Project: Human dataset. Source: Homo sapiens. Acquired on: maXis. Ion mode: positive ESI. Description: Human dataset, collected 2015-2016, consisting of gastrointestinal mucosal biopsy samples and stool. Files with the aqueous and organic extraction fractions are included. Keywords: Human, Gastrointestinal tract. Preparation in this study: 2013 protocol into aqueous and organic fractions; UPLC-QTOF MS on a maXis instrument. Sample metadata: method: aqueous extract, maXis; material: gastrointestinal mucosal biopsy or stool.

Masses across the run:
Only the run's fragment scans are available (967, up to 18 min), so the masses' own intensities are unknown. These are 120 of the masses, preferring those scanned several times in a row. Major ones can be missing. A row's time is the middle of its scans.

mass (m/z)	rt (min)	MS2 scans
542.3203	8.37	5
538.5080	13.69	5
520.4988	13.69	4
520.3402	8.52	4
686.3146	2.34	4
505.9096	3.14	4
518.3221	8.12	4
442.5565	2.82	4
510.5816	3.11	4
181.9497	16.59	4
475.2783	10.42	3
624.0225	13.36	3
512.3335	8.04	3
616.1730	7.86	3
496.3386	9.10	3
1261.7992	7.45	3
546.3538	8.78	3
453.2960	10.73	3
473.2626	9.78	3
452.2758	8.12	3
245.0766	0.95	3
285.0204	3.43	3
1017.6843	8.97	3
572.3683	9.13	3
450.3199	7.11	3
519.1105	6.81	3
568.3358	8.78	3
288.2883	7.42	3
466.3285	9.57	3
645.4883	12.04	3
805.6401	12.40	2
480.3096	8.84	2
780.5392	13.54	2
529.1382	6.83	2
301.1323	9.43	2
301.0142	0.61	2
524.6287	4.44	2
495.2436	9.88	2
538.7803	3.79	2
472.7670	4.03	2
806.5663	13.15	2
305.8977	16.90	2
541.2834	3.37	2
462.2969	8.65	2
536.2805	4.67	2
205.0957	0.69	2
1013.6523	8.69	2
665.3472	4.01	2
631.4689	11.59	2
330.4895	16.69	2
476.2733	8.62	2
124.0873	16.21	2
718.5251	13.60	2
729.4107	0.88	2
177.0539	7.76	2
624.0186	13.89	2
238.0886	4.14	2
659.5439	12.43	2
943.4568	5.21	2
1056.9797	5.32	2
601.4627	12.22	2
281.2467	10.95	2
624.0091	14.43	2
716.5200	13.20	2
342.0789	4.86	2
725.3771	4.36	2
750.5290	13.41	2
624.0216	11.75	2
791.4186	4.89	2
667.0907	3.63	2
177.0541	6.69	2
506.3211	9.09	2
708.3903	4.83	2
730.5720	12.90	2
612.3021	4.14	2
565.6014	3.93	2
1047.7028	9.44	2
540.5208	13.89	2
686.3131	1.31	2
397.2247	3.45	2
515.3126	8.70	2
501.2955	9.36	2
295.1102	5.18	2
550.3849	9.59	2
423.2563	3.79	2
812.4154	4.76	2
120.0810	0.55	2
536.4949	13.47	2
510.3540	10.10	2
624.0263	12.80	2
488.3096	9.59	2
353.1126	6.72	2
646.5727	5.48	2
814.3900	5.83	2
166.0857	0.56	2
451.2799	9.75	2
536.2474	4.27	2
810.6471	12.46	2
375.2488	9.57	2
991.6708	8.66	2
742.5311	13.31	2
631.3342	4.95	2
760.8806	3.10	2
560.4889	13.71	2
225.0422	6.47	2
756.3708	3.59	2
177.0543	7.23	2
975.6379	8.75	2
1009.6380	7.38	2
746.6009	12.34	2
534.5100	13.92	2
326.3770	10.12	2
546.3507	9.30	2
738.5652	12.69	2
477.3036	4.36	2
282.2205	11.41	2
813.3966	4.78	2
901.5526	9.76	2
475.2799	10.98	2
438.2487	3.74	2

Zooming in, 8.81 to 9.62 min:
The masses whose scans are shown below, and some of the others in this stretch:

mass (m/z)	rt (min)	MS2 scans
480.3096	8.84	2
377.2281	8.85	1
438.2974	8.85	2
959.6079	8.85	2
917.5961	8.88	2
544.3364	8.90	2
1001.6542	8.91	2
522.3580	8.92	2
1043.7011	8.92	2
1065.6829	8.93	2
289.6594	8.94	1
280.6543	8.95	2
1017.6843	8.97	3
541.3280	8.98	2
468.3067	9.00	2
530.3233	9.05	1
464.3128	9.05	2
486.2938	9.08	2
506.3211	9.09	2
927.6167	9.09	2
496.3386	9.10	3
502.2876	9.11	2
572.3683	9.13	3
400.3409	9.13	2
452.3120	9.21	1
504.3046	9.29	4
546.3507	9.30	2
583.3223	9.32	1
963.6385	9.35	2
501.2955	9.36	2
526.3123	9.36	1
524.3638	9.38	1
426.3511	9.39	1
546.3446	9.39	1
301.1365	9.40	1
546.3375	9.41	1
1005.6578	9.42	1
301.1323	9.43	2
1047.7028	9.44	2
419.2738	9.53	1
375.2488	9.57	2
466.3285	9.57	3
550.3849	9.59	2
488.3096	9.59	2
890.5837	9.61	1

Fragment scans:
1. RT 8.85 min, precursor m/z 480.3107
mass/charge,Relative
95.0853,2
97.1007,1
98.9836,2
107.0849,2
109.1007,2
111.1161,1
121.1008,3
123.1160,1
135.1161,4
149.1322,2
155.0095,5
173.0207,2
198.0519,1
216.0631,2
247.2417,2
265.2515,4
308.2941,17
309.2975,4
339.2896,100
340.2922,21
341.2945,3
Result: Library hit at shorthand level: LPE 18:1 | C23H46NO7P | [M+H]+. The chain is known only by its carbons and double bonds.
Peak assignments:
  95.0853 C7H11+
  97.1007 C7H13+
  98.9836 H4O4P+
  107.0849 C8H11+
  109.1007 C8H13+
  111.1161 C8H15+
  121.1008 C9H13+
  135.1161 C10H15+
  155.0095 C3H8O5P+
  173.0207 C3H10O6P+
  198.0519 C5H13NO5P+
  247.2417 C18H31+
  265.2515 C18H33O+
  308.2941 C20H38NO+
  339.2896 C21H39O3+

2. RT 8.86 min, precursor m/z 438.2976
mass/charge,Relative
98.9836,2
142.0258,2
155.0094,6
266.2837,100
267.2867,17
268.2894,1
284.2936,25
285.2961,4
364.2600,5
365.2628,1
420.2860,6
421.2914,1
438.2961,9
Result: Lipid LPE O-16:1 (C21H44NO6P, [M+H]+), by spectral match. The chain is known only by its carbons and double bonds.
Peak assignments:
  98.9836 H4O4P+
  142.0258 C2H9NO4P+
  155.0094 C3H8O5P+
  266.2837 C18H36N+
  284.2936 C18H38NO+
  364.2600 C18H39NO4P+ (loss of C3H6O2)
  420.2860 C21H43NO5P+ (loss of H2O)
  438.2961 precursor

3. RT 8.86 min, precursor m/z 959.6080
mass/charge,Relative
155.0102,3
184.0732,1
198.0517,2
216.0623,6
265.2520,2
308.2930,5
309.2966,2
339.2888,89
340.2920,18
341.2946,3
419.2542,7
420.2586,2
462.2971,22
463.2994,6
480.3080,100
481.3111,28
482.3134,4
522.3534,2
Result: Appears at about the same time as scan 1, and the two masses fit one molecule, C23H46NO7P, as [M+H]+ there and [2M+H]+ here. So this ion is probably C46H93N2O14P2+.
Peak assignments:
  216.0623 C5H15NO6P+
  308.2930 C20H38NO+

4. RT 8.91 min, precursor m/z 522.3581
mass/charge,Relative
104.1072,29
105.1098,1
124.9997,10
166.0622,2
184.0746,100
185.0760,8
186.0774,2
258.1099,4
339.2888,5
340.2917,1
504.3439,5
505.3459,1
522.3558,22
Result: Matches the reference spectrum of LPC 18:1: C26H52NO7P, ion [M+H]+.
Peak assignments:
  104.1072 C5H14NO+
  124.9997 C2H6O4P+
  166.0622 C5H13NO3P+
  184.0746 C12H10NO+
  339.2888 C21H39O3+
  504.3439 C26H51NO6P+ (loss of H2O)
  522.3558 precursor

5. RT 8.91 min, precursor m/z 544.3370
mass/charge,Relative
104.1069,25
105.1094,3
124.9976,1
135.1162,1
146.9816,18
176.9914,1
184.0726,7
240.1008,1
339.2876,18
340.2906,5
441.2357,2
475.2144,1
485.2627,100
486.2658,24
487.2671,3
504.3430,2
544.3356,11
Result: Elutes with scan 4, and together they fit one molecule, C26H52NO7P, as [M+H]+ there and [M+Na]+ here. So this ion is probably C26H52NNaO7P+.
Peak assignments:
  104.1069 C5H14NO+
  146.9816 C2H5NaO4P+
  485.2627 C23H43NaO7P+ (loss of C3H9N)
  544.3356 precursor

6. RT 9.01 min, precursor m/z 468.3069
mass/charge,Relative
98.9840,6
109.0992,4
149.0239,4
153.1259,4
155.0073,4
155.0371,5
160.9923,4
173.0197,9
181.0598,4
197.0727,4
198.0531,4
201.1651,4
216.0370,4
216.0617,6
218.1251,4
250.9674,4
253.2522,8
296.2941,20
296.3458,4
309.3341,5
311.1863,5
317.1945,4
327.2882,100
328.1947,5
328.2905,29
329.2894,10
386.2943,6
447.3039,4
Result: lysophosphatidylethanolamine; LPE 17:0; C22H46NO7P; [M+H]+. Branching and the place of the chain on the backbone are not determined.
Peak assignments:
  98.9840 H4O4P+
  149.0239 C8H5O3+
  173.0197 C3H10O6P+
  216.0617 C5H15NO6P+
  253.2522 C17H33O+
  296.2941 C19H38NO+
  327.2882 C20H39O3+

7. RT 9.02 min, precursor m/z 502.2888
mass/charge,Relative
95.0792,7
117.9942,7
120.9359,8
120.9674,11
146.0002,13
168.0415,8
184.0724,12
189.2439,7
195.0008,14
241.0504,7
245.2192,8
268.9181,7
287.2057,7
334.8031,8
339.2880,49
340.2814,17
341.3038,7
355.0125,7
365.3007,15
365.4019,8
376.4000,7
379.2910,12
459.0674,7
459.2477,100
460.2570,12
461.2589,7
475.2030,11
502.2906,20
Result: Ion formula C23H46NNaO7P+; adduct and structure open. (p = 0.98). Likely class: Glycerophospholipids.
Peak assignments:
  120.9674 C2H2O4P+
  146.0002 C4H5NO3P+
  195.0008 C3H9NaO6P+
  341.3038 C21H41O3+
  365.3007 C21H42NaO3+
  459.2477 C21H41NaO7P+ (loss of C2H5N)
  461.2589 C21H43NaO7P+ (loss of C2H3N)
  502.2906 precursor

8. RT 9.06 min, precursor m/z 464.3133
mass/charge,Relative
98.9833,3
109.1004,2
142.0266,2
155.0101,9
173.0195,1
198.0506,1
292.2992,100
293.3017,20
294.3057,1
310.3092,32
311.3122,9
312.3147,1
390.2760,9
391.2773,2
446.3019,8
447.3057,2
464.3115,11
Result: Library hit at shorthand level: LPE O-18:2 | C23H46NO6P | [M+H]+. Double-bond position and branching are not determined.
Peak assignments:
  155.0101 C3H8O5P+
  173.0195 C3H10O6P+
  198.0506 C5H13NO5P+
  292.2992 C20H38N+
  310.3092 C20H40NO+
  390.2760 C20H41NO4P+ (loss of C3H6O2)
  446.3019 C23H45NO5P+ (loss of H2O)
  464.3115 precursor

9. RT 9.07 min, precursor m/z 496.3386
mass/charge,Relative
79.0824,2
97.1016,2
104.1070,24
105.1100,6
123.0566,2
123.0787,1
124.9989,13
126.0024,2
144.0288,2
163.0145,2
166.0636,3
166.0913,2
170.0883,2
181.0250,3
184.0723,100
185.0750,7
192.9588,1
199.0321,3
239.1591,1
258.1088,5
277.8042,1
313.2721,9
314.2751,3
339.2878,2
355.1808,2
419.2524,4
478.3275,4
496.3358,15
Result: LPC 16:0, C24H50NO7P, [M+H]+; lysophosphatidylcholine by its class-specific fragments. The spectrum gives chain length, not branching or attachment site.
Peak assignments:
  104.1070 C5H14NO+
  124.9989 C2H6O4P+
  184.0723 C5H15NO4P+
  258.1088 C8H21NO6P+
  313.2721 C19H37O3+
  478.3275 C24H49NO6P+ (loss of H2O)
  496.3358 precursor

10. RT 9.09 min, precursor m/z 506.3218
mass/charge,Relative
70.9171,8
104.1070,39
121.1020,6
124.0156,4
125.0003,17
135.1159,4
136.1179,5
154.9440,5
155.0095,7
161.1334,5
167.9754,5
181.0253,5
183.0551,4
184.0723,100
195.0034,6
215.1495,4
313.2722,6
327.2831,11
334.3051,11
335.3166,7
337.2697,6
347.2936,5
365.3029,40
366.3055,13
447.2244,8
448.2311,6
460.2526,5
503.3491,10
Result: Ion formula C25H49NO7P+; adduct and structure open. (p = 0.97). Likely class: Glycerophospholipids.
Peak assignments:
  104.1070 C5H14NO+
  121.1020 C9H13+
  124.0156 C2H7NO3P+
  125.0003 C2H6O4P+
  135.1159 C10H15+
  155.0095 C3H8O5P+
  181.0253 C5H10O5P+
  184.0723 C5H15NO4P+
  195.0034 C5H8O6P+
  313.2722 C19H37O3+
  337.2697 C21H37O3+
  347.2936 C23H39O2+
  365.3029 C23H41O3+

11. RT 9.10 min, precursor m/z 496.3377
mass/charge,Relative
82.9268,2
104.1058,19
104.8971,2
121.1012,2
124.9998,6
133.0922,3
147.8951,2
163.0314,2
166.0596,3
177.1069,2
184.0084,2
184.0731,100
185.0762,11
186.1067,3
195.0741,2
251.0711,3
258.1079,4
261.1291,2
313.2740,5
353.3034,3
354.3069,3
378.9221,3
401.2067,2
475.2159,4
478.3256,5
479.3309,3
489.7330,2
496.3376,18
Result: Fragments are those of a lysophosphatidylcholine. Mass fits LPC 16:0, C24H50NO7P, as [M+H]+. Branching and the place of the chain on the backbone are not determined.
Peak assignments:
  104.1058 C5H14NO+
  124.9998 C2H6O4P+
  184.0731 C5H15NO4P+
  313.2740 C19H37O3+
  478.3256 C24H49NO6P+ (loss of H2O)
  496.3376 precursor

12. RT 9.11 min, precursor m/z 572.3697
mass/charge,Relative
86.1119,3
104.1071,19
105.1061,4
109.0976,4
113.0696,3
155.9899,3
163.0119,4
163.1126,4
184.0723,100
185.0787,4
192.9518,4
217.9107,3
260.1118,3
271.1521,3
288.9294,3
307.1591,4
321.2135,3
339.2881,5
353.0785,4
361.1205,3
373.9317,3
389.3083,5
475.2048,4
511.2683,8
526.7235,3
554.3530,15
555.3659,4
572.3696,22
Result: Lipid: LPC 22:4 (C30H54NO7P, [M+H]+).
Peak assignments:
  104.1071 C5H14NO+
  163.1126 C11H15O+
  184.0723 C5H15NO4P+
  185.0787 C9H13O4+
  192.9518 C4H2O7P+
  339.2881 C21H39O3+
  572.3696 precursor

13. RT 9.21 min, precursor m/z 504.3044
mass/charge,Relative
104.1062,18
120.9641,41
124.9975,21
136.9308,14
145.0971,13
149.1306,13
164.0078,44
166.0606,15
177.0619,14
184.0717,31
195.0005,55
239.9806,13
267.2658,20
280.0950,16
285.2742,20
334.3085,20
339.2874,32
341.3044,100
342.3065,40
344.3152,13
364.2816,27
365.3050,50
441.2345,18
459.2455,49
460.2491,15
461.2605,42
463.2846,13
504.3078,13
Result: Probably LPE 18:0, C23H48NO7P, as [M+Na]+. (p = 0.78).
Peak assignments:
  104.1062 C5H14NO+
  164.0078 C2H8NNaO4P+
  267.2658 C18H35O+
  280.0950 C10H19NO6P+
  341.3044 C21H41O3+
  344.3152 C20H42NO3+
  459.2455 C21H41NaO7P+ (loss of C2H7N)
  461.2605 C21H43NaO7P+ (loss of C2H5N)
  504.3078 precursor

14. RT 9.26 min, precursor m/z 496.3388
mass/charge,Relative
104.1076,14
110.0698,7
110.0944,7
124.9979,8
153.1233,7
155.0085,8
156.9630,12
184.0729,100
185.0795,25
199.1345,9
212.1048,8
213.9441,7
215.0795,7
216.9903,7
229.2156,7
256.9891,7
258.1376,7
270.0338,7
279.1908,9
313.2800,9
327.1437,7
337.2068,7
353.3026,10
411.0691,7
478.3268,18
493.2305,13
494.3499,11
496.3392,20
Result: Fragments are those of a lysophosphatidylcholine. Mass fits LPC 16:0, C24H50NO7P, as [M+H]+.
Peak assignments:
  104.1076 C5H14NO+
  124.9979 C2H6O4P+
  155.0085 C3H8O5P+
  184.0729 C5H15NO4P+
  185.0795 C9H13O4+
  229.2156 C14H29O2+
  353.3026 C22H41O3+
  478.3268 C24H49NO6P+ (loss of H2O)
  496.3392 precursor

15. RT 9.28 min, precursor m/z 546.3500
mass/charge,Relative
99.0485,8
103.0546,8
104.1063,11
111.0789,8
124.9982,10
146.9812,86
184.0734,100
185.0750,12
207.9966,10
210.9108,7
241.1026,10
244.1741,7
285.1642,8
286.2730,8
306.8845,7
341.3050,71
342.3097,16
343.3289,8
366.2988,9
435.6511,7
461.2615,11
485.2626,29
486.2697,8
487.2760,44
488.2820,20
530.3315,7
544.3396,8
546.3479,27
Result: Ion formula C26H54NNaO7P+; adduct and structure open. (p = 1.00). Likely class: Glycerophospholipids.
Peak assignments:
  103.0546 C8H7+
  104.1063 C5H14NO+
  146.9812 C2H5NaO4P+
  207.9966 C3H8NNaO6P+
  286.2730 C17H36NO2+
  341.3050 C21H41O3+
  461.2615 C21H43NaO7P+ (loss of C5H11N)
  487.2760 C23H45NaO7P+ (loss of C3H9N)
  546.3479 precursor

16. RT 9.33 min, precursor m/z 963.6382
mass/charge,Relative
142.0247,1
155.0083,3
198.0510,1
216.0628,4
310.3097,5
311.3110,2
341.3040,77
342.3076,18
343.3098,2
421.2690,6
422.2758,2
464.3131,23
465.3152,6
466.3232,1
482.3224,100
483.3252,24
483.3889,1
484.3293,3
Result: Comes out with scan 13, and the two masses fit one molecule, C23H48NO7P, as [M+Na]+ there and [2M+H]+ here. So this ion is probably C46H97N2O14P2+.
Peak assignments:
  216.0628 C5H15NO6P+
  310.3097 C20H40NO+

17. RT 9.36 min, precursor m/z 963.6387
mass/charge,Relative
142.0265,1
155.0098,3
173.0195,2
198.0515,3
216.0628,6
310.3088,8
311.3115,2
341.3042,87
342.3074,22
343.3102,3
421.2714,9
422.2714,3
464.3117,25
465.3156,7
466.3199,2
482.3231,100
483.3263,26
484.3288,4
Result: Elutes with scan 13, and the two masses fit one molecule, C23H48NO7P, as [M+Na]+ there and [2M+H]+ here. That would make the ion C46H97N2O14P2+.
Peak assignments:
  310.3088 C20H40NO+

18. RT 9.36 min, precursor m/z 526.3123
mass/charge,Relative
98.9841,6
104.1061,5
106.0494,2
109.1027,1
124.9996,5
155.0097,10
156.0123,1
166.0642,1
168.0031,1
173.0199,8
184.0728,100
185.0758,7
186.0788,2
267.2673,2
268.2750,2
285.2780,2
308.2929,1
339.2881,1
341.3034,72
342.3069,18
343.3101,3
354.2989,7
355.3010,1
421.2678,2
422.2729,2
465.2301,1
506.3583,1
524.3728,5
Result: [M+H]+ of LPS 18:0, C24H48NO9P. (p = 0.94).
Peak assignments:
  98.9841 H4O4P+
  104.1061 C5H14NO+
  124.9996 C2H6O4P+
  155.0097 C3H8O5P+
  173.0199 C3H10O6P+
  184.0728 C5H15NO4P+
  341.3034 C21H41O3+
  354.2989 C21H40NO3+

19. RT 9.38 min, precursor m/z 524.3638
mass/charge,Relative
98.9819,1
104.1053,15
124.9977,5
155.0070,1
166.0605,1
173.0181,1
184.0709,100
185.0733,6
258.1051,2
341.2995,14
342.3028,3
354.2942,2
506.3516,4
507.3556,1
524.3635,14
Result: Ion formula C26H55NO7P+; adduct and structure open. (p = 1.00).
Peak assignments:
  104.1053 C5H14NO+
  524.3635 precursor

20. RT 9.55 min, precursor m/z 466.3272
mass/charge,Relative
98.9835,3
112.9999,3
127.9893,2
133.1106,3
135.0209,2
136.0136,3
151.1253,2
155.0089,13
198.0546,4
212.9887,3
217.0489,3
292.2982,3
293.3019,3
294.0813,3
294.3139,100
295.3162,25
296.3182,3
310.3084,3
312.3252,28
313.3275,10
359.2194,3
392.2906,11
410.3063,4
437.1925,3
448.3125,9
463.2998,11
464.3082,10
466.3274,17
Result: Ion formula C23H49NO6P+; adduct and structure open. (p = 1.00).
Peak assignments:
  155.0089 C3H8O5P+
  294.3139 C20H40N+
  312.3252 C20H42NO+
  392.2906 C20H43NO4P+ (loss of C3H6O2)
  466.3274 precursor

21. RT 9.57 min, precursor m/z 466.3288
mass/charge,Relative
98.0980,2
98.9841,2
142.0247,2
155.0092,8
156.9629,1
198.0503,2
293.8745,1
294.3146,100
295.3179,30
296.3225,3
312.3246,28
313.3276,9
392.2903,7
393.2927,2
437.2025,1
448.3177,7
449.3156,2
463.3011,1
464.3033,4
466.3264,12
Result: Ion formula C23H49NO6P+; adduct and structure open. (p = 1.00).
Peak assignments:
  155.0092 C3H8O5P+
  294.3146 C20H40N+
  312.3246 C20H42NO+
  392.2903 C20H43NO4P+ (loss of C3H6O2)
  448.3177 C23H47NO5P+ (loss of H2O)
  466.3264 precursor

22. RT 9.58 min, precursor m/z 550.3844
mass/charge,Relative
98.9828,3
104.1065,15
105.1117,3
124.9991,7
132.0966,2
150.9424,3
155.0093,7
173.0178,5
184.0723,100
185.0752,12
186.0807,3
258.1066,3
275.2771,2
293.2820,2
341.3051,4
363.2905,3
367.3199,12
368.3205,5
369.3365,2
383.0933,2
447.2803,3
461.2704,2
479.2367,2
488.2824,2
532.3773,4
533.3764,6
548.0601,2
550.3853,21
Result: Fragments are those of a lysophosphatidylcholine. Mass fits LPC 20:1, C28H56NO7P, as [M+H]+. Double-bond position and branching are not determined.
Peak assignments:
  104.1065 C5H14NO+
  124.9991 C2H6O4P+
  155.0093 C3H8O5P+
  184.0723 C5H15NO4P+
  341.3051 C21H41O3+
  367.3199 C23H43O3+
  532.3773 C28H55NO6P+ (loss of H2O)
  550.3853 precursor

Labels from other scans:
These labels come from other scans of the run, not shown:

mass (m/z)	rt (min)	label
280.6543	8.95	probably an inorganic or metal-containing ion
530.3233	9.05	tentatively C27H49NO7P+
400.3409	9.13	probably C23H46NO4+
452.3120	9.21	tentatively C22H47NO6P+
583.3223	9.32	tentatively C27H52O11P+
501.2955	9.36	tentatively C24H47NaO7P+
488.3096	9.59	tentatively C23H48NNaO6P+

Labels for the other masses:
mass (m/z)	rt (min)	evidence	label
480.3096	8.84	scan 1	putatively LPE 18:1, C23H46NO7P [M+H]+
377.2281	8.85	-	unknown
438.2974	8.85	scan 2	putatively LPE O-16:1, C21H44NO6P [M+H]+
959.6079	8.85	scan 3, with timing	probably [2M+H]+ of the molecule that gives 480.3096 (putatively LPE 18:1)
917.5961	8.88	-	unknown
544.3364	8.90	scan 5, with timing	probably [M+Na]+ of the molecule that gives 522.3580 (putatively LPC 18:1)
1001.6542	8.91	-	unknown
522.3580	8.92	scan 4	putatively LPC 18:1, C26H52NO7P [M+H]+
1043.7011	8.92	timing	probably [2M+H]+ of the molecule that gives 522.3580 (putatively LPC 18:1)
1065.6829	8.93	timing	probably [2M+Na]+ of the molecule that gives 522.3580 (putatively LPC 18:1)
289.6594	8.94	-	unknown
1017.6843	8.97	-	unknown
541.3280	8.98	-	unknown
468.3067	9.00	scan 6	LPE 17:0, C22H46NO7P [M+H]+
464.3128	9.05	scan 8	putatively LPE O-18:2, C23H46NO6P [M+H]+
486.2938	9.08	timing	probably [M+Na]+ of the molecule that gives 464.3128 (putatively LPE O-18:2)
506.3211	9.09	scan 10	C25H49NO7P+
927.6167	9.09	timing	probably [2M+H]+ of the molecule that gives 464.3128 (putatively LPE O-18:2)
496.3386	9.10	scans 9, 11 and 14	LPC 16:0, C24H50NO7P [M+H]+
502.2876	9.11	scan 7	C23H46NNaO7P+
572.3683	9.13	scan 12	LPC 22:4, C30H54NO7P [M+H]+
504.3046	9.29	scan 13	likely LPE 18:0, C23H48NO7P [M+Na]+
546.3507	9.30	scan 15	C26H54NNaO7P+
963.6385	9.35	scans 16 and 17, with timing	probably [2M+H]+ of the molecule that gives 504.3046 (likely LPE 18:0)
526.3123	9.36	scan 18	LPS 18:0, C24H48NO9P [M+H]+
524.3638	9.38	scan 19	C26H55NO7P+
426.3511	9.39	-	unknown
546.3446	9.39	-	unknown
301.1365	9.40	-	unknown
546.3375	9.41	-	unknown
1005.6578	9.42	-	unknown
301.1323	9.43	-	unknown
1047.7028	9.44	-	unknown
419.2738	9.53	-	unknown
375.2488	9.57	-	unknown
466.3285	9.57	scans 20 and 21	C23H49NO6P+
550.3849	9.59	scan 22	LPC 20:1, C28H56NO7P [M+H]+
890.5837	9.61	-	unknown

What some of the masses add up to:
- At 8.84 min, 2 masses probably come from one molecule, putatively LPE 18:1 (C23H46NO7P): 480.3096 [M+H]+ and 959.6079 [2M+H]+.
- At 8.92 min, 4 masses probably come from one molecule, putatively LPC 18:1 (C26H52NO7P): 522.3580 [M+H]+, 544.3364 [M+Na]+, 1043.7011 [2M+H]+ and 1065.6829 [2M+Na]+.
- At 9.05 min, 3 masses probably come from one molecule, putatively LPE O-18:2 (C23H46NO6P): 464.3128 [M+H]+, 486.2938 [M+Na]+ and 927.6167 [2M+H]+.
- At 9.29 min, 2 masses probably come from one molecule, likely LPE 18:0 (C23H48NO7P): 504.3046 [M+Na]+ and 963.6385 [2M+H]+.